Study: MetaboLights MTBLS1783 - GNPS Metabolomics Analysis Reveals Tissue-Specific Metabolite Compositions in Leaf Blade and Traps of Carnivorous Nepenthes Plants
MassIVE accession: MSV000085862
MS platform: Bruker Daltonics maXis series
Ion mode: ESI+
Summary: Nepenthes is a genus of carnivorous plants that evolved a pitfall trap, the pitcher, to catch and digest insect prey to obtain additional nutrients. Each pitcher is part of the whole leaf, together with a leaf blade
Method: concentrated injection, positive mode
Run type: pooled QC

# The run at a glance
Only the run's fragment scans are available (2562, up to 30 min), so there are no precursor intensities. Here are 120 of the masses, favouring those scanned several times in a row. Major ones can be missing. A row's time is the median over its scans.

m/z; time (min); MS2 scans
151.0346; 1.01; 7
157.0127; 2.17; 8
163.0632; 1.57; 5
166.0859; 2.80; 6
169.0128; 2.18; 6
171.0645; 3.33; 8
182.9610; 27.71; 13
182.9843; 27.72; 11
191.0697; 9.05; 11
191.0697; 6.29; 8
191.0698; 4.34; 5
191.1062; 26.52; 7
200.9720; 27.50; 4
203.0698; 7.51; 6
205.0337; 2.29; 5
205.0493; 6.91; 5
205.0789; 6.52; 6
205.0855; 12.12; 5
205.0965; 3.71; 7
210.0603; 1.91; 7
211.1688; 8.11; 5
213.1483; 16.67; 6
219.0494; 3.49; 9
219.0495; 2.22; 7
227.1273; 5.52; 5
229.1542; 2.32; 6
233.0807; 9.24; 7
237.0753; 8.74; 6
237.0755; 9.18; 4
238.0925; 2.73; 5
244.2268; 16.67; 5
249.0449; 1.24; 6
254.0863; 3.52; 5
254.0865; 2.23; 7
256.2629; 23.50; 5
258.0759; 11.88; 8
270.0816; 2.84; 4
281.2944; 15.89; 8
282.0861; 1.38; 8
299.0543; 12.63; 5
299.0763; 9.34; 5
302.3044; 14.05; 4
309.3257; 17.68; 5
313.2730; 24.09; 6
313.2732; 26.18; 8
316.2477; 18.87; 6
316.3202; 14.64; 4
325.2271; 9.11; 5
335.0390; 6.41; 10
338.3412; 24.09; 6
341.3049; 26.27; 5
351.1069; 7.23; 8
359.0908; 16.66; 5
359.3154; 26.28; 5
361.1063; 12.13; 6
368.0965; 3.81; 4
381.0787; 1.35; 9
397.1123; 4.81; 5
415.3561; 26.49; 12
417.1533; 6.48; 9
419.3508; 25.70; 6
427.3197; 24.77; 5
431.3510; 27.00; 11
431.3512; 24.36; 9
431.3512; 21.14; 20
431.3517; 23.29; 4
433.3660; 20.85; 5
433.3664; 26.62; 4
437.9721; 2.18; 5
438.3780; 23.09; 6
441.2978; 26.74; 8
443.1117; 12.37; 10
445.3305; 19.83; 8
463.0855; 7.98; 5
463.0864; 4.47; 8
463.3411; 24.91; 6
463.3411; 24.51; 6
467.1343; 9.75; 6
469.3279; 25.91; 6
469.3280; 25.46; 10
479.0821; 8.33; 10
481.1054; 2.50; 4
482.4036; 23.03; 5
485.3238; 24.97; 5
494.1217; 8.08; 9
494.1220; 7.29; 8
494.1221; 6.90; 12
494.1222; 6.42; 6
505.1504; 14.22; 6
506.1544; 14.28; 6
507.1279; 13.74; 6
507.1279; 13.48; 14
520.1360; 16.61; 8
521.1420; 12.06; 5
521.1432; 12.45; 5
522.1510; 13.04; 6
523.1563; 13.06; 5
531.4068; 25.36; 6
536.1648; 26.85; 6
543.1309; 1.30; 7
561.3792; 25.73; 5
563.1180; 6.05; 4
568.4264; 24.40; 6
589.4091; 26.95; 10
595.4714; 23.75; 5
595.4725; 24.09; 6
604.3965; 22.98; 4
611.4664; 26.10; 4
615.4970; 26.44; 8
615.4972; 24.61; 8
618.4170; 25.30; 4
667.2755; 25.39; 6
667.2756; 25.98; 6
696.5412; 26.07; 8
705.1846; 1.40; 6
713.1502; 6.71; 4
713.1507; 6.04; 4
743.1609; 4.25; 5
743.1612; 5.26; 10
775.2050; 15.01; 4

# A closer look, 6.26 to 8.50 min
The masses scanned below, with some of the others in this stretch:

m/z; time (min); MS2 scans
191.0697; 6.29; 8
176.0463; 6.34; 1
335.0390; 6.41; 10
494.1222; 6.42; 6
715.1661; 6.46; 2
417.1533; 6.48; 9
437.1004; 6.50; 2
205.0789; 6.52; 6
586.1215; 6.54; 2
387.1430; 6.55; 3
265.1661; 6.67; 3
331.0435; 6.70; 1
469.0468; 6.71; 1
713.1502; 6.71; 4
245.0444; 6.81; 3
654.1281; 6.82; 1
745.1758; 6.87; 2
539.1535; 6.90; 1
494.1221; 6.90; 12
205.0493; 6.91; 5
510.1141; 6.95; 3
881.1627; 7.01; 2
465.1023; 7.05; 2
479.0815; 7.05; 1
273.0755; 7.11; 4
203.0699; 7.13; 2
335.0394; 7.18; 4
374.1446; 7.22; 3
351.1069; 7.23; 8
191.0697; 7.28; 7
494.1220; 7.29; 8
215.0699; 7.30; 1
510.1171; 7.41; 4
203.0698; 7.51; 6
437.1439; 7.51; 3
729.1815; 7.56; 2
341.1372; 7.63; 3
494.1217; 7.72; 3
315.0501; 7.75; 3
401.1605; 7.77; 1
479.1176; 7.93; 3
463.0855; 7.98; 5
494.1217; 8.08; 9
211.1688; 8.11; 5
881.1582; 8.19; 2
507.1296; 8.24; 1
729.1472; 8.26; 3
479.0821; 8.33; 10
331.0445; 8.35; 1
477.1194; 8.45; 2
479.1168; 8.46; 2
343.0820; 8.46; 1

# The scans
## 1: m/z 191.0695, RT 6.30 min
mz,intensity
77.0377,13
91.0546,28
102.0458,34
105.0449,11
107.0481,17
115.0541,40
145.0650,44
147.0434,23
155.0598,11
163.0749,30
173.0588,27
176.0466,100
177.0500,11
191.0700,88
The ion is C11H11O3+. Confidence 1.00.
Peak formulas, by exact mass:
  m/z 191.0700 C11H11O3+ (precursor)
  m/z 176.0466 C10H8O3+•
  m/z 173.0588 C11H9O2+ (H2O lost)
  m/z 163.0749 C10H11O2+ (CO lost)
  m/z 147.0434 C9H7O2+ (C2H4O lost)
  m/z 145.0650 C10H9O+ (CH2O2 lost)
  m/z 115.0541 C9H7+ (C2H4O3 lost)
  m/z 107.0481 C7H7O+ (C4H4O2 lost)
  m/z 102.0458 C8H6+•
  m/z 91.0546 C7H7+
  m/z 77.0377 C6H5+

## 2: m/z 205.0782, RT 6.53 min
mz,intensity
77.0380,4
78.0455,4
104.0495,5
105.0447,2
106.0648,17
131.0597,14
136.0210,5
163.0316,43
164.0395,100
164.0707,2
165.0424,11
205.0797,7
Ion C11H13N2S+, likely [M+H]+ of C11H12N2S; structure open. Confidence 0.98.
Chance of each structure for C11H12N2S [M+H]+:
  6-methyl-2-prop-2-enylsulfanyl-1H-benzimidazole, C=CCSc1nc2ccc(C)cc2[nH]1: 38%
  4-methyl-2-prop-2-enylsulfanyl-1H-benzimidazole, C=CCSc1nc2c(C)cccc2[nH]1: 4%
  something else: 58%
Peak formulas, by exact mass:
  m/z 205.0797 C11H13N2S+ (precursor)
  m/z 164.0395 C8H8N2S+•
  m/z 163.0316 C8H7N2S+ (C3H6 lost)
  m/z 136.0210 C7H6NS+ (C4H7N lost)
  m/z 131.0597 C8H7N2+ (C3H6S lost)
  m/z 106.0648 C7H8N+ (C4H5NS lost)
  m/z 104.0495 C7H6N+

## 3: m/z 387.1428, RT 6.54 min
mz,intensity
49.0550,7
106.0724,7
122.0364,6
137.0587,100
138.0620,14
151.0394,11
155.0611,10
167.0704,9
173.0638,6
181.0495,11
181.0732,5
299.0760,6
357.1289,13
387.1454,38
Ion C21H23O7+, likely [M+H]+ of C21H22O7; structure open. Confidence 0.77.
Peak formulas, by exact mass:
  m/z 387.1454 C21H23O7+ (precursor)
  m/z 181.0495 C9H9O4+
  m/z 167.0704 C9H11O3+
  m/z 151.0394 C8H7O3+
  m/z 137.0587 C8H9O2+

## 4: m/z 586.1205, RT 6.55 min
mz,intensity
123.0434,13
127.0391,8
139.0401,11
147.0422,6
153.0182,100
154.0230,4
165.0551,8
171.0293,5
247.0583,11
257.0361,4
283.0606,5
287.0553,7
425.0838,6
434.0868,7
Tentative composition C24H28NO14S+. A better scan would help confirm this. Confidence 0.72.
Peak formulas, by exact mass:
  m/z 434.0868 C23H16NO8+
  m/z 287.0553 C15H11O6+
  m/z 283.0606 C16H11O5+
  m/z 247.0583 C17H11S+
  m/z 171.0293 C7H7O5+
  m/z 165.0551 C9H9O3+
  m/z 153.0182 C7H5O4+
  m/z 127.0391 C6H7O3+
  m/z 123.0434 C7H7O2+

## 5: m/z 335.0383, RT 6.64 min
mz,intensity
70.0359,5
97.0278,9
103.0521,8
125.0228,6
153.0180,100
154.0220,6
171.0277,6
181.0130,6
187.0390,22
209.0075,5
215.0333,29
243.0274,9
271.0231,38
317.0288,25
The ion is C15H11O9+. Confidence 1.00.
Peak formulas, by exact mass:
  m/z 317.0288 C15H9O8+ (H2O lost)
  m/z 243.0274 C13H7O5+ (C2H4O4 lost)
  m/z 215.0333 C12H7O4+
  m/z 209.0075 C9H5O6+
  m/z 187.0390 C11H7O3+
  m/z 181.0130 C8H5O5+
  m/z 171.0277 C7H7O5+
  m/z 153.0180 C7H5O4+
  m/z 125.0228 C6H5O3+
  m/z 97.0278 C5H5O2+

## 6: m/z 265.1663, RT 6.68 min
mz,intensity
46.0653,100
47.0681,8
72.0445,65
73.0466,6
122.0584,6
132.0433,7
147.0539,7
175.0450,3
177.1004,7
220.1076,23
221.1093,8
[M+H]+ of C13H20N4O2; best candidate, uncertain: 3,3'-(4-Methylbenzene-1,3-diyl)bis(1,1-dimethylurea), Cc1ccc(NC(=O)N(C)C)cc1NC(=O)N(C)C. Confidence 0.59. Class: Benzene and substituted derivatives.
Chance of each structure for C13H20N4O2 [M+H]+:
  3,3'-(4-Methylbenzene-1,3-diyl)bis(1,1-dimethylurea), Cc1ccc(NC(=O)N(C)C)cc1NC(=O)N(C)C: 59%
  Cc1c(NC(=O)N(C)C)cccc1NC(=O)N(C)C: 19%
  something else: 22%
Peak formulas, by exact mass:
  m/z 220.1076 C11H14N3O2+ (C2H7N lost)
  m/z 132.0433 C8H6NO+
  m/z 72.0445 C3H6NO+
  m/z 46.0653 C2H8N+

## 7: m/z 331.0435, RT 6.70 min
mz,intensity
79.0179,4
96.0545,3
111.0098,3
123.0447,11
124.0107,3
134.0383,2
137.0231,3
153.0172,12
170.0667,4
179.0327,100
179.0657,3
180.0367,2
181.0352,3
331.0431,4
Tentative composition C16H11O8+. A better scan would help confirm this. Confidence 0.72.
Peak formulas, by exact mass:
  m/z 331.0431 C16H11O8+ (precursor)
  m/z 179.0327 C9H7O4+
  m/z 153.0172 C7H5O4+

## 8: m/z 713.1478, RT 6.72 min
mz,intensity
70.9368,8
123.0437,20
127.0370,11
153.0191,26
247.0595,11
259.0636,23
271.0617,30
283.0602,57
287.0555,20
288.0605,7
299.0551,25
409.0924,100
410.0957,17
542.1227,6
Ion C37H29O15+, likely [M+H]+ of C37H28O15; structure open. Confidence 0.86.
Peak formulas, by exact mass:
  m/z 409.0924 C22H17O8+
  m/z 299.0551 C16H11O6+
  m/z 287.0555 C15H11O6+
  m/z 283.0602 C16H11O5+
  m/z 247.0595 C13H11O5+
  m/z 123.0437 C7H7O2+

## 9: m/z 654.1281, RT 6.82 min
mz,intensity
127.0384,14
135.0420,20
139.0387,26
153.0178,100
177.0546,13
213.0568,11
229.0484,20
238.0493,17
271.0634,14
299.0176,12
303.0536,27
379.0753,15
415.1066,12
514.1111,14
Ion C27H28NO18+, likely [M+NH4]+ of C27H24O18; structure open. Confidence 0.82.
Chance of each structure for C27H24O18 [M+NH4]+:
  1,3,6-tri-O-galloylglucose, O=C(OCC1OC(OC(=O)c2cc(O)c(O)c(O)c2)C(O)C(OC(=O)c2cc(O)c(O)c(O)c2)C1O)c1cc(O)c(O)c(O)c1: 7%
  1,4,6-tri-O-galloyl-glucose, O=C(OCC1OC(OC(=O)c2cc(O)c(O)c(O)c2)C(O)C(O)C1OC(=O)c1cc(O)c(O)c(O)c1)c1cc(O)c(O)c(O)c1: 5%
  3-O-Galloylhamamelitannin, O=C(OCC1OC(O)C(O)(COC(=O)c2cc(O)c(O)c(O)c2)C1OC(=O)c1cc(O)c(O)c(O)c1)c1cc(O)c(O)c(O)c1: 4%
  something else: 84%
Peak formulas, by exact mass:
  m/z 514.1111 C25H22O12+•
  m/z 379.0753 C13H17NO12+•
  m/z 238.0493 C14H8NO3+
  m/z 229.0484 C13H9O4+
  m/z 177.0546 C10H9O3+
  m/z 153.0178 C7H5O4+
  m/z 139.0387 C7H7O3+
  m/z 127.0384 C6H7O3+

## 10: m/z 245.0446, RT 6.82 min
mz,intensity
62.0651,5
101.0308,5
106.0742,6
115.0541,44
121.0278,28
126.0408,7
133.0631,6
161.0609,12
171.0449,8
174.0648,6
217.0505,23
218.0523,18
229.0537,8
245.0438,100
Tentative composition C13H9O5+. May be an in-source fragment.

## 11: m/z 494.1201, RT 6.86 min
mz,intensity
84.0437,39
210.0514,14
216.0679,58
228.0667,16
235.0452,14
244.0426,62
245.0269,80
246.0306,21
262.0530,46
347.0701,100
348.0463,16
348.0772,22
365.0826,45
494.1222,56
Ion C21H24N3O9S+, likely [M+H]+ of C21H23N3O9S; structure open. Confidence 0.78. Class: Carboxylic acids and derivatives.
Chance of each structure for C21H23N3O9S [M+H]+:
  CC1=C(SCC(NC(=O)CCC(N)C(=O)O)C(=O)NCC(=O)O)C(=O)c2c(O)cccc2C1=O: 50%
  something else: 50%
Peak formulas, by exact mass:
  m/z 494.1222 C21H24N3O9S+ (precursor)
  m/z 365.0826 C19H15N3O3S+•
  m/z 348.0772 C16H16N2O5S+•
  m/z 348.0463 C14H10N3O8+
  m/z 347.0701 C16H15N2O5S+
  m/z 262.0530 C13H12NO3S+
  m/z 245.0269 C13H9O3S+
  m/z 244.0426 C13H10NO2S+
  m/z 235.0452 C8H11O8+
  m/z 216.0679 C9H14NO3S+
  m/z 210.0514 C8H8N3O4+
  m/z 84.0437 C4H6NO+

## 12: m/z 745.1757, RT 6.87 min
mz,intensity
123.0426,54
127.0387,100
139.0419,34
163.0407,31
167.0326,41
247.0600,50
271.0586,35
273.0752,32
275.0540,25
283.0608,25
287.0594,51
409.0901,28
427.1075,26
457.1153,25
Ion C38H33O16+, likely [M+H]+ of C38H32O16; structure open. Confidence 0.73.
Peak formulas, by exact mass:
  m/z 409.0901 C22H17O8+
  m/z 287.0594 C8H15O11+
  m/z 283.0608 C16H11O5+
  m/z 275.0540 C14H11O6+
  m/z 273.0752 C15H13O5+
  m/z 271.0586 C15H11O5+
  m/z 247.0600 C13H11O5+
  m/z 127.0387 C6H7O3+

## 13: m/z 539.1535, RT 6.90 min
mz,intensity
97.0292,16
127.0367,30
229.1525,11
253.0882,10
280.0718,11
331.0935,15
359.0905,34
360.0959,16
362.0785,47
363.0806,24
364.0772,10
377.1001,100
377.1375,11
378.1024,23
Ion C28H27O11+, likely [M+H]+ of C28H26O11; structure open. A better scan would help confirm this. Confidence 0.73.
Peak formulas, by exact mass:
  m/z 377.1375 C23H21O5+
  m/z 377.1001 C22H17O6+
  m/z 364.0772 C17H16O9+•
  m/z 362.0785 C21H14O6+•
  m/z 359.0905 C22H15O5+
  m/z 280.0718 C17H12O4+•
  m/z 97.0292 C5H5O2+

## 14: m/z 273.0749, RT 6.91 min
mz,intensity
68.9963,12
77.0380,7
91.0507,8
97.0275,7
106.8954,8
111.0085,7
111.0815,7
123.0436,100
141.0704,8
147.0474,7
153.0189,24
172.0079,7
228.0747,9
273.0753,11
Tentative composition C15H13O5+. Confidence 0.90.
Peak formulas, by exact mass:
  m/z 273.0753 C15H13O5+ (precursor)
  m/z 153.0189 C7H5O4+
  m/z 141.0704 C11H9+
  m/z 123.0436 C7H7O2+
  m/z 111.0085 C5H3O3+
  m/z 97.0275 C5H5O2+
  m/z 77.0380 C6H5+
  m/z 68.9963 C3HO2+

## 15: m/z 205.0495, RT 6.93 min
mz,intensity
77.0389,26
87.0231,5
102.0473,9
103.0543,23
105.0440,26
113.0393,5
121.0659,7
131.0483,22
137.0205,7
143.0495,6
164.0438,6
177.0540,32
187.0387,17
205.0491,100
The ion is C11H9O4+. Confidence 0.97.
Peak formulas, by exact mass:
  m/z 205.0491 C11H9O4+ (precursor)
  m/z 187.0387 C11H7O3+ (H2O lost)
  m/z 177.0540 C10H9O3+ (CO lost)
  m/z 143.0495 C10H7O+ (CH2O3 lost)
  m/z 131.0483 C9H7O+ (C2H2O3 lost)
  m/z 113.0393 C9H5+ (C2H4O4 lost)
  m/z 103.0543 C8H7+
  m/z 77.0389 C6H5+

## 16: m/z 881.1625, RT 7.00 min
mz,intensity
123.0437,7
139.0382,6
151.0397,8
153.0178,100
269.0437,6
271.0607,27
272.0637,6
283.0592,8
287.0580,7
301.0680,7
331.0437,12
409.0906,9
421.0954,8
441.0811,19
Low-mass fragments fit 123.0437 C7H7O2+.

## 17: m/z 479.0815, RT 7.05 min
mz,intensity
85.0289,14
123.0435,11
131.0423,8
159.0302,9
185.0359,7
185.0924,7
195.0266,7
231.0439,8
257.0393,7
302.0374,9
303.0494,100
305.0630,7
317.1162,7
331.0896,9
[M+H]+ of C21H18O13; a weak lead is Quercetin-3-O-glucuronide, O=C(O)C1OC(Oc2c(-c3ccc(O)c(O)c3)oc3cc(O)cc(O)c3c2=O)C(O)C(O)C1O or something close to it. Confidence 0.60. Class: Flavonoids.
Chance of each structure for C21H18O13 [M+H]+:
  Quercetin-3-O-glucuronide, O=C(O)C1OC(Oc2c(-c3ccc(O)c(O)c3)oc3cc(O)cc(O)c3c2=O)C(O)C(O)C1O: 39%
  something else: 61%
Peak formulas, by exact mass:
  m/z 303.0494 C15H11O7+
  m/z 123.0435 C7H7O2+
  m/z 85.0289 C4H5O2+

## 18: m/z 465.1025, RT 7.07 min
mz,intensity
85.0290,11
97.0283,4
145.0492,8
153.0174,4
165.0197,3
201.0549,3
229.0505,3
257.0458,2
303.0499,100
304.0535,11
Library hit: Hyperoside; C21H20O12; [M+H]+; O=c1c(OC2OC(CO)C(O)C(O)C2O)c(-c2ccc(O)c(O)c2)oc2cc(O)cc(O)c12. Alternative with the same formula: Isoquercitroside (O=c1c(OC2OC(C(O)CO)C(O)C2O)c(-c2ccc(O)c(O)c2)oc2cc(O)cc(O)c12). Belongs to Phenylpropanoids and polyketides > Flavonoids.
Peak formulas, by exact mass:
  m/z 303.0499 C15H11O7+
  m/z 153.0174 C7H5O4+
  m/z 97.0283 C5H5O2+
  m/z 85.0290 C4H5O2+

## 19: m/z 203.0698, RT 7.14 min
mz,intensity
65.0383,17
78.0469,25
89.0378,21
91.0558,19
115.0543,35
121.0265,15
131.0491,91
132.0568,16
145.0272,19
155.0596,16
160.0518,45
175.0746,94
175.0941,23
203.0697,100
The ion is C12H11O3+. Confidence 1.00.
Peak formulas, by exact mass:
  m/z 203.0697 C12H11O3+ (precursor)
  m/z 175.0746 C11H11O2+ (CO lost)
  m/z 160.0518 C10H8O2+•
  m/z 145.0272 C9H5O2+ (C3H6O lost)
  m/z 132.0568 C9H8O+•
  m/z 131.0491 C9H7O+ (C3H4O2 lost)
  m/z 115.0543 C9H7+ (C3H4O3 lost)
  m/z 89.0378 C7H5+
  m/z 78.0469 C6H6+•
  m/z 65.0383 C5H5+

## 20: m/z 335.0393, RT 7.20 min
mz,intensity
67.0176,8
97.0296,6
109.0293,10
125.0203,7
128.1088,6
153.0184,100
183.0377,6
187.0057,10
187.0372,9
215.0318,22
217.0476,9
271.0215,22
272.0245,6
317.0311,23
Ion C15H11O9+, likely [M+H]+ of C15H10O9; structure open. A better scan would help confirm this. Confidence 0.70.
Peak formulas, by exact mass:
  m/z 153.0184 C7H5O4+
  m/z 67.0176 C4H3O+

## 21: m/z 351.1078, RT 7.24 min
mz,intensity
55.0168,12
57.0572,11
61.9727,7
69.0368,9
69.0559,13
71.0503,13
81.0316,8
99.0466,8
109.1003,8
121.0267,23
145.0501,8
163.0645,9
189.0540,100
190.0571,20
Tentative composition C17H19O8+. A better scan would help confirm this. Confidence 0.83.
Peak formulas, by exact mass:
  m/z 189.0540 C11H9O3+
  m/z 145.0501 C6H9O4+
  m/z 109.1003 C8H13+
  m/z 55.0168 C3H3O+

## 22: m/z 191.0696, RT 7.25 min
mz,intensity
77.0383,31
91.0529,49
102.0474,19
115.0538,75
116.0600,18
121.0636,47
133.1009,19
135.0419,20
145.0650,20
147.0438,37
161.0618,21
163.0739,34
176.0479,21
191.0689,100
The ion is C11H11O3+. A better scan would help confirm this.

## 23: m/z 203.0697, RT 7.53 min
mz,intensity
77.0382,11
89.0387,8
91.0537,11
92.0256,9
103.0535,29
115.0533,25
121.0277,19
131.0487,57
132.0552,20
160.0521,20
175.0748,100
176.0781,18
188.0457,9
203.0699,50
The ion is C12H11O3+. Confidence 1.00.
Peak formulas, by exact mass:
  m/z 203.0699 C12H11O3+ (precursor)
  m/z 175.0748 C11H11O2+ (CO lost)
  m/z 160.0521 C10H8O2+•
  m/z 131.0487 C9H7O+ (C3H4O2 lost)
  m/z 121.0277 C7H5O2+ (C5H6O lost)
  m/z 115.0533 C9H7+ (C3H4O3 lost)
  m/z 103.0535 C8H7+
  m/z 91.0537 C7H7+
  m/z 89.0387 C7H5+
  m/z 77.0382 C6H5+

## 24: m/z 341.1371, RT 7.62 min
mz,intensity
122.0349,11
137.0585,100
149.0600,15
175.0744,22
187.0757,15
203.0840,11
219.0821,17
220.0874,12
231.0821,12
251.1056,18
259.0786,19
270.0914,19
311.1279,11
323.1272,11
The ion is C20H21O5+. Confidence 0.98.
Chance of each structure for C20H22O6 [M+H-H2O]+:
  Deoxypumilin, C=C1C(=O)OC2C3C(C)=CC(=O)C3=C(C)C(OC(=O)C(C)=CC)C(O)C12: 15%
  something else: 85%
Peak formulas, by exact mass:
  m/z 323.1272 C20H19O4+ (H2O lost)
  m/z 311.1279 C19H19O4+ (CH2O lost)
  m/z 251.1056 C17H15O2+ (C3H6O3 lost)
  m/z 220.0874 C16H12O+•
  m/z 187.0757 C12H11O2+
  m/z 175.0744 C11H11O2+
  m/z 149.0600 C9H9O2+
  m/z 137.0585 C8H9O2+

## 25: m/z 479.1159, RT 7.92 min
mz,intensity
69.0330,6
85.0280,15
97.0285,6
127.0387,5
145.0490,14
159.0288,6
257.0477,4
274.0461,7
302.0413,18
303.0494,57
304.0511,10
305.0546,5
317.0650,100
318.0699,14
Formula C22H22O12, ion [M+H]+. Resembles Isorhamnetin-3-O-glucoside (COc1cc(-c2oc3cc(O)cc(O)c3c(=O)c2OC2OC(CO)C(O)C(O)C2O)ccc1O) but not peak for peak; possibly an isomer. Compound class: Phenylpropanoids and polyketides / Flavonoids.
Peak formulas, by exact mass:
  m/z 317.0650 C16H13O7+
  m/z 303.0494 C15H11O7+
  m/z 302.0413 C15H10O7+•
  m/z 145.0490 C6H9O4+
  m/z 127.0387 C6H7O3+
  m/z 97.0285 C5H5O2+
  m/z 85.0280 C4H5O2+
  m/z 69.0330 C4H5O+

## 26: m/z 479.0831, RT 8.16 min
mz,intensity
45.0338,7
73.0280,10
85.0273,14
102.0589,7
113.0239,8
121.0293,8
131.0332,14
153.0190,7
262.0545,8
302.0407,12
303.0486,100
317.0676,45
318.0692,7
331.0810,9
[M+H]+ of C21H18O13; a weak lead is Quercetin-3-O-glucuronide, O=C(O)C1OC(Oc2c(-c3ccc(O)c(O)c3)oc3cc(O)cc(O)c3c2=O)C(O)C(O)C1O or something close to it. A better scan would help confirm this. Confidence 0.52.
Peak formulas, by exact mass:
  m/z 331.0810 C17H15O7+
  m/z 303.0486 C15H11O7+
  m/z 302.0407 C15H10O7+•
  m/z 131.0332 C5H7O4+
  m/z 113.0239 C5H5O3+
  m/z 85.0273 C4H5O2+
  m/z 73.0280 C3H5O2+
  m/z 45.0338 C2H5O+

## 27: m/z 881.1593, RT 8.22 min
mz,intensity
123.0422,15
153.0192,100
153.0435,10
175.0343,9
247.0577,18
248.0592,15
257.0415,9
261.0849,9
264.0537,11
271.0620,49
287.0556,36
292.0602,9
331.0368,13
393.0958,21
Tentative composition C34H41O25S+. A better scan would help confirm this.

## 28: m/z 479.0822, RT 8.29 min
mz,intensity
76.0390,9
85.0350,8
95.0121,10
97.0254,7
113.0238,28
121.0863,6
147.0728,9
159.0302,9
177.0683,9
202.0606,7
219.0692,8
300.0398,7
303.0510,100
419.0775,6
The ion is C21H19O13+.

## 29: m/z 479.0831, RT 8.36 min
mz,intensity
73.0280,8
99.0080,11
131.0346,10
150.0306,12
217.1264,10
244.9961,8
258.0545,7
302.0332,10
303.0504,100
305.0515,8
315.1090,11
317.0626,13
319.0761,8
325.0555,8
[M+H]+ of C21H18O13; a weak lead is Quercetin-3-O-glucuronide, O=C(O)C1OC(Oc2c(-c3ccc(O)c(O)c3)oc3cc(O)cc(O)c3c2=O)C(O)C(O)C1O or something close to it. Confidence 0.56. Class: Flavonoids.
Chance of each structure for C21H18O13 [M+H]+:
  Quercetin-3-O-glucuronide, O=C(O)C1OC(Oc2c(-c3ccc(O)c(O)c3)oc3cc(O)cc(O)c3c2=O)C(O)C(O)C1O: 22%
  something else: 78%
Peak formulas, by exact mass:
  m/z 325.0555 C14H13O9+
  m/z 303.0504 C15H11O7+
  m/z 150.0306 C8H6O3+•
  m/z 131.0346 C5H7O4+
  m/z 99.0080 C4H3O3+
  m/z 73.0280 C3H5O2+

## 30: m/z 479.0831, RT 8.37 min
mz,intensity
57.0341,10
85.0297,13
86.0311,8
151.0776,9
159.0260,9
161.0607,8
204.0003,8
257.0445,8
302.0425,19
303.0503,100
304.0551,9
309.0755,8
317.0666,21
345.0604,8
[M+H]+ of C21H18O13; a weak lead is Quercetin-3-O-glucuronide, O=C(O)C1OC(Oc2c(-c3ccc(O)c(O)c3)oc3cc(O)cc(O)c3c2=O)C(O)C(O)C1O or something close to it. Confidence 0.60. Class: Flavonoids.
Chance of each structure for C21H18O13 [M+H]+:
  Quercetin-3-O-glucuronide, O=C(O)C1OC(Oc2c(-c3ccc(O)c(O)c3)oc3cc(O)cc(O)c3c2=O)C(O)C(O)C1O: 14%
  something else: 86%
Peak formulas, by exact mass:
  m/z 345.0604 C17H13O8+
  m/z 309.0755 C18H13O5+
  m/z 303.0503 C15H11O7+
  m/z 302.0425 C15H10O7+•
  m/z 257.0445 C14H9O5+
  m/z 57.0341 C3H5O+

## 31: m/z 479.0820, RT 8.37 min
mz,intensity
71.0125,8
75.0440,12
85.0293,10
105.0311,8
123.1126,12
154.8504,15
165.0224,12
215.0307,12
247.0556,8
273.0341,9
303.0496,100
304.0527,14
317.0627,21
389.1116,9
[M+H]+ of C21H18O13; probably Quercetin-3-O-glucuronide, O=C(O)C1OC(Oc2c(-c3ccc(O)c(O)c3)oc3cc(O)cc(O)c3c2=O)C(O)C(O)C1O or a near isomer. Confidence 0.78. Class: Flavonoids.
Chance of each structure for C21H18O13 [M+H]+:
  Quercetin-3-O-glucuronide, O=C(O)C1OC(Oc2c(-c3ccc(O)c(O)c3)oc3cc(O)cc(O)c3c2=O)C(O)C(O)C1O: 26%
  something else: 74%
Peak formulas, by exact mass:
  m/z 303.0496 C15H11O7+
  m/z 75.0440 C3H7O2+
  m/z 71.0125 C3H3O2+

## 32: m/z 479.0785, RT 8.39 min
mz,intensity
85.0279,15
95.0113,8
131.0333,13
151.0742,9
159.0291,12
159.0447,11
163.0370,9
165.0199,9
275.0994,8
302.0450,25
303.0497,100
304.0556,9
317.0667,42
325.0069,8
[M+H]+ of C21H18O13; a weak lead is Quercetin-3-O-glucuronide, O=C(O)C1OC(Oc2c(-c3ccc(O)c(O)c3)oc3cc(O)cc(O)c3c2=O)C(O)C(O)C1O or something close to it. Confidence 0.62. Class: Flavonoids. A better scan would help confirm this.
Chance of each structure for C21H18O13 [M+H]+:
  Quercetin-3-O-glucuronide, O=C(O)C1OC(Oc2c(-c3ccc(O)c(O)c3)oc3cc(O)cc(O)c3c2=O)C(O)C(O)C1O: 10%
  something else: 90%
Peak formulas, by exact mass:
  m/z 303.0497 C15H11O7+
  m/z 159.0447 C10H7O2+
  m/z 159.0291 C6H7O5+
  m/z 151.0742 C9H11O2+
  m/z 131.0333 C5H7O4+
  m/z 85.0279 C4H5O2+

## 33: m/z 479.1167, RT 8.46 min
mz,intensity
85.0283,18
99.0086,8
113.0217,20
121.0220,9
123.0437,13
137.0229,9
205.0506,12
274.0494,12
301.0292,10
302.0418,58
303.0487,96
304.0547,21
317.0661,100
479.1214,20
The ion is C22H23O12+. A better scan would help confirm this. Confidence 0.98.
Peak formulas, by exact mass:
  m/z 317.0661 C16H13O7+
  m/z 303.0487 C15H11O7+
  m/z 302.0418 C15H10O7+•
  m/z 137.0229 C7H5O3+
  m/z 123.0437 C7H7O2+
  m/z 85.0283 C4H5O2+

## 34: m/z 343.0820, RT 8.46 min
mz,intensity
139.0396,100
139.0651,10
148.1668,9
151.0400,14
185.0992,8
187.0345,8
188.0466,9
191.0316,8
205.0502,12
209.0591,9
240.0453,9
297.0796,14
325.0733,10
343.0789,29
Tentative composition C18H15O7+. A better scan would help confirm this. Confidence 0.80.
Peak formulas, by exact mass:
  m/z 343.0789 C18H15O7+ (precursor)
  m/z 209.0591 C14H9O2+
  m/z 139.0396 C7H7O3+

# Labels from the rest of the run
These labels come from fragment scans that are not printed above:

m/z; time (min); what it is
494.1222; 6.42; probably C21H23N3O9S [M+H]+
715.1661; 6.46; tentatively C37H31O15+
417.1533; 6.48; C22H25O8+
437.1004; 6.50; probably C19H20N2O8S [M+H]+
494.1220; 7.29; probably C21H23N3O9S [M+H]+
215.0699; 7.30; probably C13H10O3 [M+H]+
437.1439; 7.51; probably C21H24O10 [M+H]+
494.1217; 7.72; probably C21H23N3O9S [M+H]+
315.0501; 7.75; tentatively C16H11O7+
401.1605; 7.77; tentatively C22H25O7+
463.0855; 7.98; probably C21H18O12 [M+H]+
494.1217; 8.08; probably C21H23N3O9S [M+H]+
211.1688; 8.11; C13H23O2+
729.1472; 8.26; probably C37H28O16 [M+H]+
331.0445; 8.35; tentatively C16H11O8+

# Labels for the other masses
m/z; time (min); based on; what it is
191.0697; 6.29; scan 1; C11H11O3+
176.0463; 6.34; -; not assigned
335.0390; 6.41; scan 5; C15H11O9+
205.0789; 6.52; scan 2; probably C11H12N2S [M+H]+
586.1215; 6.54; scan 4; tentatively C24H28NO14S+
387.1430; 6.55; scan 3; probably C21H22O7 [M+H]+
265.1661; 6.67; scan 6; tentatively 3,3'-(4-Methylbenzene-1,3-diyl)bis(1,1-dimethylurea), C13H20N4O2 [M+H]+
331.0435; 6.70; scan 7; tentatively C16H11O8+
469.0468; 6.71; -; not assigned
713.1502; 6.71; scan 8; probably C37H28O15 [M+H]+
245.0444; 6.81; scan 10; tentatively C13H9O5+
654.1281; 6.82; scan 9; probably C27H24O18 [M+NH4]+
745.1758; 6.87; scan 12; probably C38H32O16 [M+H]+
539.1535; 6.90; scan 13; probably C28H26O11 [M+H]+
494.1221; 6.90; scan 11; probably C21H23N3O9S [M+H]+
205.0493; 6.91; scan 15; C11H9O4+
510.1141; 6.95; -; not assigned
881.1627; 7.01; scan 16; not assigned
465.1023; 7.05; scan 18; putatively Hyperoside or an isomer, C21H20O12 [M+H]+
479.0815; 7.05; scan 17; tentatively Quercetin-3-O-glucuronide or an isomer, C21H18O13 [M+H]+
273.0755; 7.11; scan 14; tentatively C15H13O5+
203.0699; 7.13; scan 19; C12H11O3+
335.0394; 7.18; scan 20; probably C15H10O9 [M+H]+
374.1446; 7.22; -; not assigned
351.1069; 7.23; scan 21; tentatively C17H19O8+
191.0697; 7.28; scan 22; probably C11H11O3+
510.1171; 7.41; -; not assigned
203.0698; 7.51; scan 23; C12H11O3+
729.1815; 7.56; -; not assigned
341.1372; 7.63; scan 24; C20H21O5+
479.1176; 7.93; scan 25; tentatively Isorhamnetin-3-O-glucoside or an isomer, C22H22O12 [M+H]+
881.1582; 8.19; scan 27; tentatively C34H41O25S+
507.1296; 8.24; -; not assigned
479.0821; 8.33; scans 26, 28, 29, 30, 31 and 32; likely Quercetin-3-O-glucuronide or an isomer, C21H18O13 [M+H]+
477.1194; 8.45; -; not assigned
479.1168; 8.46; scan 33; probably C22H23O12+
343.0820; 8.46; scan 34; tentatively C18H15O7+